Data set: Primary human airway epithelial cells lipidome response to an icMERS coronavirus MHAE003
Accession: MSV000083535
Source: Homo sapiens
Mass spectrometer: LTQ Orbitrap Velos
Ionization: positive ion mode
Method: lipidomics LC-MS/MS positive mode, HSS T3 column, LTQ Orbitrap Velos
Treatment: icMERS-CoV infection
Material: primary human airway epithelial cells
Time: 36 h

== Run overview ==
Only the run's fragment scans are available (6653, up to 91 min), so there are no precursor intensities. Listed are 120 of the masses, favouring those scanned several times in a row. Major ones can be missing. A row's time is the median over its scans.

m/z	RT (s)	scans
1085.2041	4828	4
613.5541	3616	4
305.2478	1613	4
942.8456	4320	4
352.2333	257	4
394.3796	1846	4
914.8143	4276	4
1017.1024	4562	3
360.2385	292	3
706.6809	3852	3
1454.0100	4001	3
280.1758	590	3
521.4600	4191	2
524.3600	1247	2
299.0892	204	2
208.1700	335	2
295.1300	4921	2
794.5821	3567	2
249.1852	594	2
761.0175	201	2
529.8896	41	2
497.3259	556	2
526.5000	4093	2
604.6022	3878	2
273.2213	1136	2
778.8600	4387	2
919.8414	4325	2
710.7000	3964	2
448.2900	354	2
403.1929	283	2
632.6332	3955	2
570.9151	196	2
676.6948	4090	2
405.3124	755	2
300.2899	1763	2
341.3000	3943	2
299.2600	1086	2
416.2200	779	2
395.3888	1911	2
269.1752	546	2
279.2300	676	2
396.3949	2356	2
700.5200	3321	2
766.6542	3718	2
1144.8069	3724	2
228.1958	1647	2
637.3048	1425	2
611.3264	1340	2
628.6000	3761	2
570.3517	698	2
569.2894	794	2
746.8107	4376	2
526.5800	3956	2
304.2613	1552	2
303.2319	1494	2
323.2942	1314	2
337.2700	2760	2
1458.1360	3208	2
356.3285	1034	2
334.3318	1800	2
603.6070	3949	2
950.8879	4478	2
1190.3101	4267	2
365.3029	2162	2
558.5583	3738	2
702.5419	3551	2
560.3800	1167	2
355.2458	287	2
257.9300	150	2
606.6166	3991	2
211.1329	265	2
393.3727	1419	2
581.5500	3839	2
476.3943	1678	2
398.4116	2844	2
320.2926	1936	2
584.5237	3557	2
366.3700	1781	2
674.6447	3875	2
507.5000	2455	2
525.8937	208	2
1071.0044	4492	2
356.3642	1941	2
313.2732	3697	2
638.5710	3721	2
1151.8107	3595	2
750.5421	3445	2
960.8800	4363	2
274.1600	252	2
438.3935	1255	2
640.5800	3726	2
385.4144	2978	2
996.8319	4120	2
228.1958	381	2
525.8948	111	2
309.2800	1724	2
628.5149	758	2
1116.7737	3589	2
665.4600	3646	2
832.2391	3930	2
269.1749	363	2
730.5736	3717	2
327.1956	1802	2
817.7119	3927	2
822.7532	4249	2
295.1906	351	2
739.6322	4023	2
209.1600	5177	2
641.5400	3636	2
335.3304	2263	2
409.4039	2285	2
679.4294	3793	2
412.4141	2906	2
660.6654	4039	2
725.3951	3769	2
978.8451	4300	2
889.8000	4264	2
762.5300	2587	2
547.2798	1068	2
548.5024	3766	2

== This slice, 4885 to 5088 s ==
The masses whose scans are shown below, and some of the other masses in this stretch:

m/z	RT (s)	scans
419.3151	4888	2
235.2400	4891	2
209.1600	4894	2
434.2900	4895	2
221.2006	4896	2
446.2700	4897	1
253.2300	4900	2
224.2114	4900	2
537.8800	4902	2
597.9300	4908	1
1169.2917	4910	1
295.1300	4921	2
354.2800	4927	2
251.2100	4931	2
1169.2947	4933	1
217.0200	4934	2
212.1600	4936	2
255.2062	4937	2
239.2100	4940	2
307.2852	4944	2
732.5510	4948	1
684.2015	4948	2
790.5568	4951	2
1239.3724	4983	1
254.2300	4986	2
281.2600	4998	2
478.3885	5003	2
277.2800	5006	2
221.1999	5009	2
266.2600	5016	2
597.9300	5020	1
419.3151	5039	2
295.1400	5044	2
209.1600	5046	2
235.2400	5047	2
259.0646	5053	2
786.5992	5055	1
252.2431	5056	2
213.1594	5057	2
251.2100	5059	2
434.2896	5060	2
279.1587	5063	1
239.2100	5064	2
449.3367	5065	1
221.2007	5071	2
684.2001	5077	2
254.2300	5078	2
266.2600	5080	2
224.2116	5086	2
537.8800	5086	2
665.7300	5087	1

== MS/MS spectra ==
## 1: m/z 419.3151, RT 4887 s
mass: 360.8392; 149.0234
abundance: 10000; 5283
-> Ion C26H43O4+, likely [M+H]+ of C26H42O4; structure open. Some main peaks are unassigned, so the spectrum may be mixed.

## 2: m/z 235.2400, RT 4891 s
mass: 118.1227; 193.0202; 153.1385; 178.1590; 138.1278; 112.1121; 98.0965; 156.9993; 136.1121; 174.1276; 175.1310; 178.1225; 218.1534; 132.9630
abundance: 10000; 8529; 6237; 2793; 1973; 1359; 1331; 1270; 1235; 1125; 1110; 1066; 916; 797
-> Possibly a dimer of the ion at 118.1227. By mass alone: 118.1227 C6H16NO+.

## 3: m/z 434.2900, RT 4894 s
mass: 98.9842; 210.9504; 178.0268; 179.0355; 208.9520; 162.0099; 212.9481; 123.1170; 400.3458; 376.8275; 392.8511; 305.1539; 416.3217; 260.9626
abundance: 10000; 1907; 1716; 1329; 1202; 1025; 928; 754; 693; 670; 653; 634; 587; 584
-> Tentative composition C25H40NO5+. This scan alone may not settle the call.

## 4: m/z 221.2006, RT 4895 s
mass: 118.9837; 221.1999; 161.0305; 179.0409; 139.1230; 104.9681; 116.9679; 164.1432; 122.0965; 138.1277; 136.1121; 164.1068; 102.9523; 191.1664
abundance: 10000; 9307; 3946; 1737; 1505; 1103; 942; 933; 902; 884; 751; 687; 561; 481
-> Tentative composition C14H25N2+. This ion alone may not settle the call.

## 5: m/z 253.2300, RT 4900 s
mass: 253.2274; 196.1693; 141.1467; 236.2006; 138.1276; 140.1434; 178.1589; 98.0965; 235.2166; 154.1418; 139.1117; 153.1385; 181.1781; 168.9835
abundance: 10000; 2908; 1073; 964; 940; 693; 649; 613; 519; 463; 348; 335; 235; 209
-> Ion C15H29N2O+, likely [M+H]+ of C15H28N2O; structure open. Estimated probability 0.74.
Peak formulas, by exact mass:
253.2274 = precursor
236.2006 = C15H26NO+ (NH3 lost)
235.2166 = C15H27N2+ (H2O lost)
196.1693 = C12H22NO+ (C3H7N lost)
178.1589 = C12H20N+ (C3H9NO lost)
153.1385 = C9H17N2+
140.1434 = C9H18N+
139.1117 = C9H15O+
138.1276 = C9H16N+
98.0965 = C6H12N+

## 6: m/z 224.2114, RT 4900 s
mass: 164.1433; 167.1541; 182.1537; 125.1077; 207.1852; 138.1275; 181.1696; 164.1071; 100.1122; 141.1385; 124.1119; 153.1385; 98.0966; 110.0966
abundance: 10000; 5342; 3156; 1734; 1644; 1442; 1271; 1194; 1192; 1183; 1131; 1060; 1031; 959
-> Ion C13H26N3+, likely [M+H]+ of C13H25N3; structure open. Estimated probability 0.87.
Peak formulas, by exact mass:
207.1852 = C13H23N2+ (NH3 lost)
181.1696 = C11H21N2+ (C2H5N lost)
167.1541 = C10H19N2+ (C3H7N lost)
164.1433 = C11H18N+ (C2H8N2 lost)
153.1385 = C9H17N2+ (C4H9N lost)
141.1385 = C8H17N2+ (C5H9N lost)
138.1275 = C9H16N+ (C4H10N2 lost)
125.1077 = C7H13N2+ (C6H13N lost)
124.1119 = C8H14N+
110.0966 = C7H12N+
100.1122 = C6H14N+
98.0966 = C6H12N+
Ranked candidates for C13H25N3 [M+H]+:
CC(C)C1N2CC3(C)CN1CC(C)(C2)C3N 0.11
none of these 0.89

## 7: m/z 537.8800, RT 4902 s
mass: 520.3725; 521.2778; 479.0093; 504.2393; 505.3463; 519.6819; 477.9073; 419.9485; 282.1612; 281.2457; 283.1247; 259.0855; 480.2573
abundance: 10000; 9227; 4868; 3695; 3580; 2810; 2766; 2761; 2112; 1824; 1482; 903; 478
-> Reads as inorganic or metal-containing ion. This scan alone may not settle the call. Estimated probability 0.78.

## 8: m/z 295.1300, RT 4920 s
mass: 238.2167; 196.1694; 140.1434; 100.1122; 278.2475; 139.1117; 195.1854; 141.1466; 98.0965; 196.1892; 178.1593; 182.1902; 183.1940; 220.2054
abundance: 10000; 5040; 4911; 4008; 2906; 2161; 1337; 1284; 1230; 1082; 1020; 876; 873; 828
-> By mass alone: 140.1434 C9H18N+, 100.1122 C6H14N+, 98.0965 C6H12N+.

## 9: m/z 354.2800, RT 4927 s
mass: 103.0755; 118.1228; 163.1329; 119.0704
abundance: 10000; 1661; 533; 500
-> By mass alone: 163.1329 C8H19O3+, 119.0704 C5H11O3+, 118.1228 C6H16NO+.

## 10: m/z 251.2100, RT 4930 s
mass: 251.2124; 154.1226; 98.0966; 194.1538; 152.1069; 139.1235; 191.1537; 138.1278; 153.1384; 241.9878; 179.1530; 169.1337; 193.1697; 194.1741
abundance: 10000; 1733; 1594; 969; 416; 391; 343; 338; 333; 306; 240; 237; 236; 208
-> Candidate ion formulas, none certain: C15H27N2O+ 0.86. Top candidate: [M+H]+ of C15H26N2O. Under C15H27N2O+: assigned ions: 194.1538 C12H20NO+, 193.1697 C12H21N2+, 191.1537 C12H19N2+, 169.1337 C9H17N2O+, 154.1226 C9H16NO+, 153.1384 C9H17N2+, 152.1069 C9H14NO+, 139.1235 C8H15N2+, 138.1278 C9H16N+, 98.0966 C6H12N+.

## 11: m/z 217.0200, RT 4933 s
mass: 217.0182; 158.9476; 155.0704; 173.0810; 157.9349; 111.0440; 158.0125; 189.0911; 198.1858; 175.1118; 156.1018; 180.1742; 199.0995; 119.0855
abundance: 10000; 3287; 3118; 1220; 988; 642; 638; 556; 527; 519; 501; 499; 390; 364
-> Not annotated.

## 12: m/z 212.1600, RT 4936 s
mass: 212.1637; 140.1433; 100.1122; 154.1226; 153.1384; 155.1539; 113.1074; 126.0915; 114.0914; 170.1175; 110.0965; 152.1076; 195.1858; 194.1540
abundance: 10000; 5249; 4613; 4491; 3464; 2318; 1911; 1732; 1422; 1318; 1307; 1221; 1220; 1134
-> Not annotated.

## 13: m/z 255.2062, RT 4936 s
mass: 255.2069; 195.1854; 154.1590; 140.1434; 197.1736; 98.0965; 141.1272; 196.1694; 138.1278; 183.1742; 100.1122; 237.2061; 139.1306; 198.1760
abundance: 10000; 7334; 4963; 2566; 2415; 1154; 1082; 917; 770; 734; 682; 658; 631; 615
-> Losses from the precursor: C2H4O2 to 195.1854. By mass alone: 154.1590 C10H20N+, 140.1434 C9H18N+, 138.1278 C9H16N+, 100.1122 C6H14N+, 98.0965 C6H12N+. Candidate ion formulas, none certain: C14H27N2O2+ 0.26.

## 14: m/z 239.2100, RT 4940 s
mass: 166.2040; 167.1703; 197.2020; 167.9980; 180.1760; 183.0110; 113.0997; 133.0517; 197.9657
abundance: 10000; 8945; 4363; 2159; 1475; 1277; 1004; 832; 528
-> Ion formula C14H27N2O+; adduct and structure open. This scan alone may not settle the call.

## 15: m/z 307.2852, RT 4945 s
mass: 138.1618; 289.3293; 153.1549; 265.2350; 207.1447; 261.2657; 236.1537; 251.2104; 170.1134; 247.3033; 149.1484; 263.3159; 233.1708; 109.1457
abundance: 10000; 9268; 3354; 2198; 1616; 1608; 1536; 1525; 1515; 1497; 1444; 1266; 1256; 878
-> Ion formula C18H35N4+; adduct and structure open. This scan alone may not settle the call. Some main peaks are unassigned, so the spectrum may be mixed.

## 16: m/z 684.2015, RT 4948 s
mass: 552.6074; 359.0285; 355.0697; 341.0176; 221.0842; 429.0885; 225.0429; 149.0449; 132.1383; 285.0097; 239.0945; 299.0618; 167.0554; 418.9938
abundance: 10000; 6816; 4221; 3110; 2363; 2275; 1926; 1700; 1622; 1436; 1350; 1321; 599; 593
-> Reads as siloxane background ion. Estimated probability 0.95.

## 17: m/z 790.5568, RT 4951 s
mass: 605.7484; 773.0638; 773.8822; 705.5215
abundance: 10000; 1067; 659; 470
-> Ion formula C42H81NO10P+; adduct and structure open. This scan alone may not settle the call.

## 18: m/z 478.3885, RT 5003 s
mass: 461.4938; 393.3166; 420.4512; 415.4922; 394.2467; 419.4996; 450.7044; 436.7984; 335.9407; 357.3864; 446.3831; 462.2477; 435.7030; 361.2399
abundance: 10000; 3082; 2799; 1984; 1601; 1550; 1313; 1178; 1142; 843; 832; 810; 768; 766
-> Tentative composition C29H52NO4+.

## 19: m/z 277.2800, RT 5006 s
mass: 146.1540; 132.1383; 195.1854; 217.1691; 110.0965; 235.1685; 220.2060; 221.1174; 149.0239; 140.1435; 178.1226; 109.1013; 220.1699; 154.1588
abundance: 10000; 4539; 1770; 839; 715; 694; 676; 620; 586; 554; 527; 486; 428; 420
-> Not annotated.

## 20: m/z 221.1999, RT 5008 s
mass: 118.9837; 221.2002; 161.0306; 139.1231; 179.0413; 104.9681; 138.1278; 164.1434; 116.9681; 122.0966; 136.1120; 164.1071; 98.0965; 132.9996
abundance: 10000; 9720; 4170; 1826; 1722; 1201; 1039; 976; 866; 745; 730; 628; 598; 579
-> By mass alone: 164.1434 C11H18N+, 139.1231 C8H15N2+, 138.1278 C9H16N+, 136.1120 C9H14N+, 122.0966 C8H12N+, 98.0965 C6H12N+.

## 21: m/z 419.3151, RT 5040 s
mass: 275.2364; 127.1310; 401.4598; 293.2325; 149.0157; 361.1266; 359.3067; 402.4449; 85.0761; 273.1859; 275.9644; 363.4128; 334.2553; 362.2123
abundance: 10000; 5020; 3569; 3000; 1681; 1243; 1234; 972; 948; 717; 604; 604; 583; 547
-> Tentative composition C26H43O4+. Some main peaks are unassigned, so the spectrum may be mixed.

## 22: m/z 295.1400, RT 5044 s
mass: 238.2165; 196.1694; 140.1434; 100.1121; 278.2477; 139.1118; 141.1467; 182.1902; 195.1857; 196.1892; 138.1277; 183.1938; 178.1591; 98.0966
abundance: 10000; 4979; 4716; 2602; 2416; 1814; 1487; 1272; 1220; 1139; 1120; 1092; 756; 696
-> By mass alone: 140.1434 C9H18N+, 138.1277 C9H16N+, 100.1121 C6H14N+, 98.0966 C6H12N+.

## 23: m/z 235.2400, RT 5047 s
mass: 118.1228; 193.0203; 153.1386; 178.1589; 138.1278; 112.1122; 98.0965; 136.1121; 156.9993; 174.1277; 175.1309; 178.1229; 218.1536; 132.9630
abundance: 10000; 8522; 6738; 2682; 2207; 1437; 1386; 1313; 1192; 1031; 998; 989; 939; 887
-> Possibly a dimer of the ion at 118.1228. By mass alone: 118.1228 C6H16NO+.

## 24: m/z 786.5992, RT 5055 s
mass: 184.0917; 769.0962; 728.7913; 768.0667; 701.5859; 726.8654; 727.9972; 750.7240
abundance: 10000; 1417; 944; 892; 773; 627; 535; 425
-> Tentative composition C44H85NO8P+. This scan alone may not settle the call. Some main peaks are unassigned, so the spectrum may be mixed.

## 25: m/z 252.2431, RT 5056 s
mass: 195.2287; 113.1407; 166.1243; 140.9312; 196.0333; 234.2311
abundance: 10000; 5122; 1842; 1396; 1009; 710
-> Ion formula C15H30N3+; adduct and structure open. This scan alone may not settle the call. Some main peaks are unassigned, so the spectrum may be mixed.

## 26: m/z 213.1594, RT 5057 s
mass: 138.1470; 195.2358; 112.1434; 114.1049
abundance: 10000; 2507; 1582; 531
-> Tentative composition C11H21N2O2+. Some main peaks are unassigned, so the spectrum may be mixed.

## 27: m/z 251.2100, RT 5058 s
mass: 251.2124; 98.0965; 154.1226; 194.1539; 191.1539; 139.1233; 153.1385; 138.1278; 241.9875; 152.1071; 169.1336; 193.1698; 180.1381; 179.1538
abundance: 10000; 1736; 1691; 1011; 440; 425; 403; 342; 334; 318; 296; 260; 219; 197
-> Candidate ion formulas, none certain: C15H27N2O+ 0.73. Top candidate: [M+H]+ of C15H26N2O. Under C15H27N2O+: fragment formulas: 194.1539 C12H20NO+, 193.1698 C12H21N2+, 191.1539 C12H19N2+, 180.1381 C11H18NO+, 179.1538 C11H19N2+, 169.1336 C9H17N2O+, 154.1226 C9H16NO+, 153.1385 C9H17N2+, 152.1071 C9H14NO+, 139.1233 C8H15N2+, 138.1278 C9H16N+, 98.0965 C6H12N+.

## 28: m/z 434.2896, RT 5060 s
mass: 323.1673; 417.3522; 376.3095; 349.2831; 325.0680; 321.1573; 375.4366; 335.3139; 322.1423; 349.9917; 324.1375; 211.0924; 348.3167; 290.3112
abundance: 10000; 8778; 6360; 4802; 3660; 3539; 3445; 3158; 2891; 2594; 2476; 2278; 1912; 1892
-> Tentative composition C25H40NO5+. This scan alone may not settle the call. Some main peaks are unassigned, so the spectrum may be mixed.

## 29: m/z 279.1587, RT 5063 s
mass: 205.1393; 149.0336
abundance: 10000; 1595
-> Tentative composition C16H23O4+. Some main peaks are unassigned, so the spectrum may be mixed.

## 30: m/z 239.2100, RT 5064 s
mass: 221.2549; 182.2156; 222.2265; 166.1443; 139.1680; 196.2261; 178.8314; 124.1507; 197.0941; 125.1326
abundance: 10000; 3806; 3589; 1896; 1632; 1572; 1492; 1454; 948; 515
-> Ion formula C14H27N2O+; adduct and structure open. This scan alone may not settle the call. Some main peaks are unassigned, so the spectrum may be mixed.

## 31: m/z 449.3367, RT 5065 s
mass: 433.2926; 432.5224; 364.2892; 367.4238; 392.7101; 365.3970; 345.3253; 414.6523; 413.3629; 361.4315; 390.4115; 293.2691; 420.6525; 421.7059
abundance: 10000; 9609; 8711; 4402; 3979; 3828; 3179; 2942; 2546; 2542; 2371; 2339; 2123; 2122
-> Tentative composition C26H45N2O4+. Some main peaks are unassigned, so the spectrum may be mixed.

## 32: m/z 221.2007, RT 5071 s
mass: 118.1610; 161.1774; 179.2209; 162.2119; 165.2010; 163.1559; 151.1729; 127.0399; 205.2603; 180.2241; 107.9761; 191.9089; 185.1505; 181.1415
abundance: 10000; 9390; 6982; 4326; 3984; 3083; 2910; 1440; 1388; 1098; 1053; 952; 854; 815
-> Tentative composition C14H25N2+. This ion alone may not settle the call. Some main peaks are unassigned, so the spectrum may be mixed.

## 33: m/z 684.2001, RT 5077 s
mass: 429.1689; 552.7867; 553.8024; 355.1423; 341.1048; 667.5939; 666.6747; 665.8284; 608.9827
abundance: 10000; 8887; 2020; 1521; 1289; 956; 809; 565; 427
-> Reads as siloxane background ion. This scan alone may not settle the call. Estimated probability 0.93.

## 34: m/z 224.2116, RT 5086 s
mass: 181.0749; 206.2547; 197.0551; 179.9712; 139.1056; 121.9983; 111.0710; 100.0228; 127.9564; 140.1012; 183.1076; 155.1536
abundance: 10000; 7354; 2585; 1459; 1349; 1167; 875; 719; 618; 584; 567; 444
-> Ion formula C13H26N3+; adduct and structure open. This scan alone may not settle the call. Some main peaks are unassigned, so the spectrum may be mixed.

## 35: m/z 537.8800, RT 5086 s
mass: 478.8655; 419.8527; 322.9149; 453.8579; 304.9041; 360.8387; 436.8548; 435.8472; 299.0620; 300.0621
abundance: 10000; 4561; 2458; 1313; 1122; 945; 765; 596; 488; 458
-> Reads as inorganic or metal-containing ion. Estimated probability 0.80.

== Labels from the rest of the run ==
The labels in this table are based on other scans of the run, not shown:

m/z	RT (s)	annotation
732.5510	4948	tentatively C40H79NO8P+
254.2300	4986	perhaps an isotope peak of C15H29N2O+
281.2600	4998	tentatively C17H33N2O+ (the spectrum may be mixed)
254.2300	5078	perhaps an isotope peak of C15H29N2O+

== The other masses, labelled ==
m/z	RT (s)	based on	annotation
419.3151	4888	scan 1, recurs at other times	probably C26H42O4 [M+H]+ (the spectrum may be mixed) (perhaps background, or a peak's tail)
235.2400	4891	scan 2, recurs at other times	no label (perhaps background, or a peak's tail)
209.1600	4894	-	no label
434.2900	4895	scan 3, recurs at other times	tentatively C25H40NO5+ (perhaps background, or a peak's tail)
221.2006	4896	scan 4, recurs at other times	tentatively C14H25N2+ (perhaps background, or a peak's tail)
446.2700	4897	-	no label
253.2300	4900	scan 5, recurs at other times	probably C15H28N2O [M+H]+ (perhaps background, or a peak's tail)
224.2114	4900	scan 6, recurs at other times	probably C13H25N3 [M+H]+ (perhaps background, or a peak's tail)
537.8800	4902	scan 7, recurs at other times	probably an inorganic or metal-containing ion (perhaps background, or a peak's tail)
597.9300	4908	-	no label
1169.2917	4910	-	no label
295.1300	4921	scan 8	no label
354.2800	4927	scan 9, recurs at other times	no label (perhaps background, or a peak's tail)
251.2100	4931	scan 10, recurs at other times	no label (perhaps background, or a peak's tail)
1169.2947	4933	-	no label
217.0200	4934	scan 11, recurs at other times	no label (perhaps background, or a peak's tail)
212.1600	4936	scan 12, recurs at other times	no label (perhaps background, or a peak's tail)
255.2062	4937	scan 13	no label
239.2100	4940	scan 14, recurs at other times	probably C14H27N2O+ (perhaps background, or a peak's tail)
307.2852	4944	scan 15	probably C18H35N4+ (the spectrum may be mixed)
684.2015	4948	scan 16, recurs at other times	probably a siloxane background ion (perhaps background, or a peak's tail)
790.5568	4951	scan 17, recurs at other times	probably C42H81NO10P+ (perhaps background, or a peak's tail)
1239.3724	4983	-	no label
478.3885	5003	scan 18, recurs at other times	tentatively C29H52NO4+ (perhaps background, or a peak's tail)
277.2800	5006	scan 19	no label
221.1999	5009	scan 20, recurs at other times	no label (perhaps background, or a peak's tail)
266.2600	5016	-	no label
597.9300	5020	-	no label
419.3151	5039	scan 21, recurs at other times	tentatively C26H43O4+ (the spectrum may be mixed) (perhaps background, or a peak's tail)
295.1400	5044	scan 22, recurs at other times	no label (perhaps background, or a peak's tail)
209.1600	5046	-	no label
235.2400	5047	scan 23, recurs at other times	no label (perhaps background, or a peak's tail)
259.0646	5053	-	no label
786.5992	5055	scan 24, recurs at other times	tentatively C44H85NO8P+ (the spectrum may be mixed) (perhaps background, or a peak's tail)
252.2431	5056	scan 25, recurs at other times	probably C15H30N3+ (the spectrum may be mixed) (perhaps background, or a peak's tail)
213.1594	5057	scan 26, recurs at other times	tentatively C11H21N2O2+ (the spectrum may be mixed) (perhaps background, or a peak's tail)
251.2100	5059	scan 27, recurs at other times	no label (perhaps background, or a peak's tail)
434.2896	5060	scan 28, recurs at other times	tentatively C25H40NO5+ (the spectrum may be mixed) (perhaps background, or a peak's tail)
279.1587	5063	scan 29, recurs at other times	tentatively C16H23O4+ (the spectrum may be mixed) (perhaps background, or a peak's tail)
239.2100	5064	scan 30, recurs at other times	probably C14H27N2O+ (the spectrum may be mixed) (perhaps background, or a peak's tail)
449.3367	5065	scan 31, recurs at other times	tentatively C26H45N2O4+ (the spectrum may be mixed) (perhaps background, or a peak's tail)
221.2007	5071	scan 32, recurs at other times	tentatively C14H25N2+ (the spectrum may be mixed) (perhaps background, or a peak's tail)
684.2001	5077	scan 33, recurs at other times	probably a siloxane background ion (perhaps background, or a peak's tail)
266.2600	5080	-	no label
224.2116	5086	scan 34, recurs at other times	probably C13H26N3+ (the spectrum may be mixed) (perhaps background, or a peak's tail)
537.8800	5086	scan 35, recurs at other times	probably an inorganic or metal-containing ion (perhaps background, or a peak's tail)
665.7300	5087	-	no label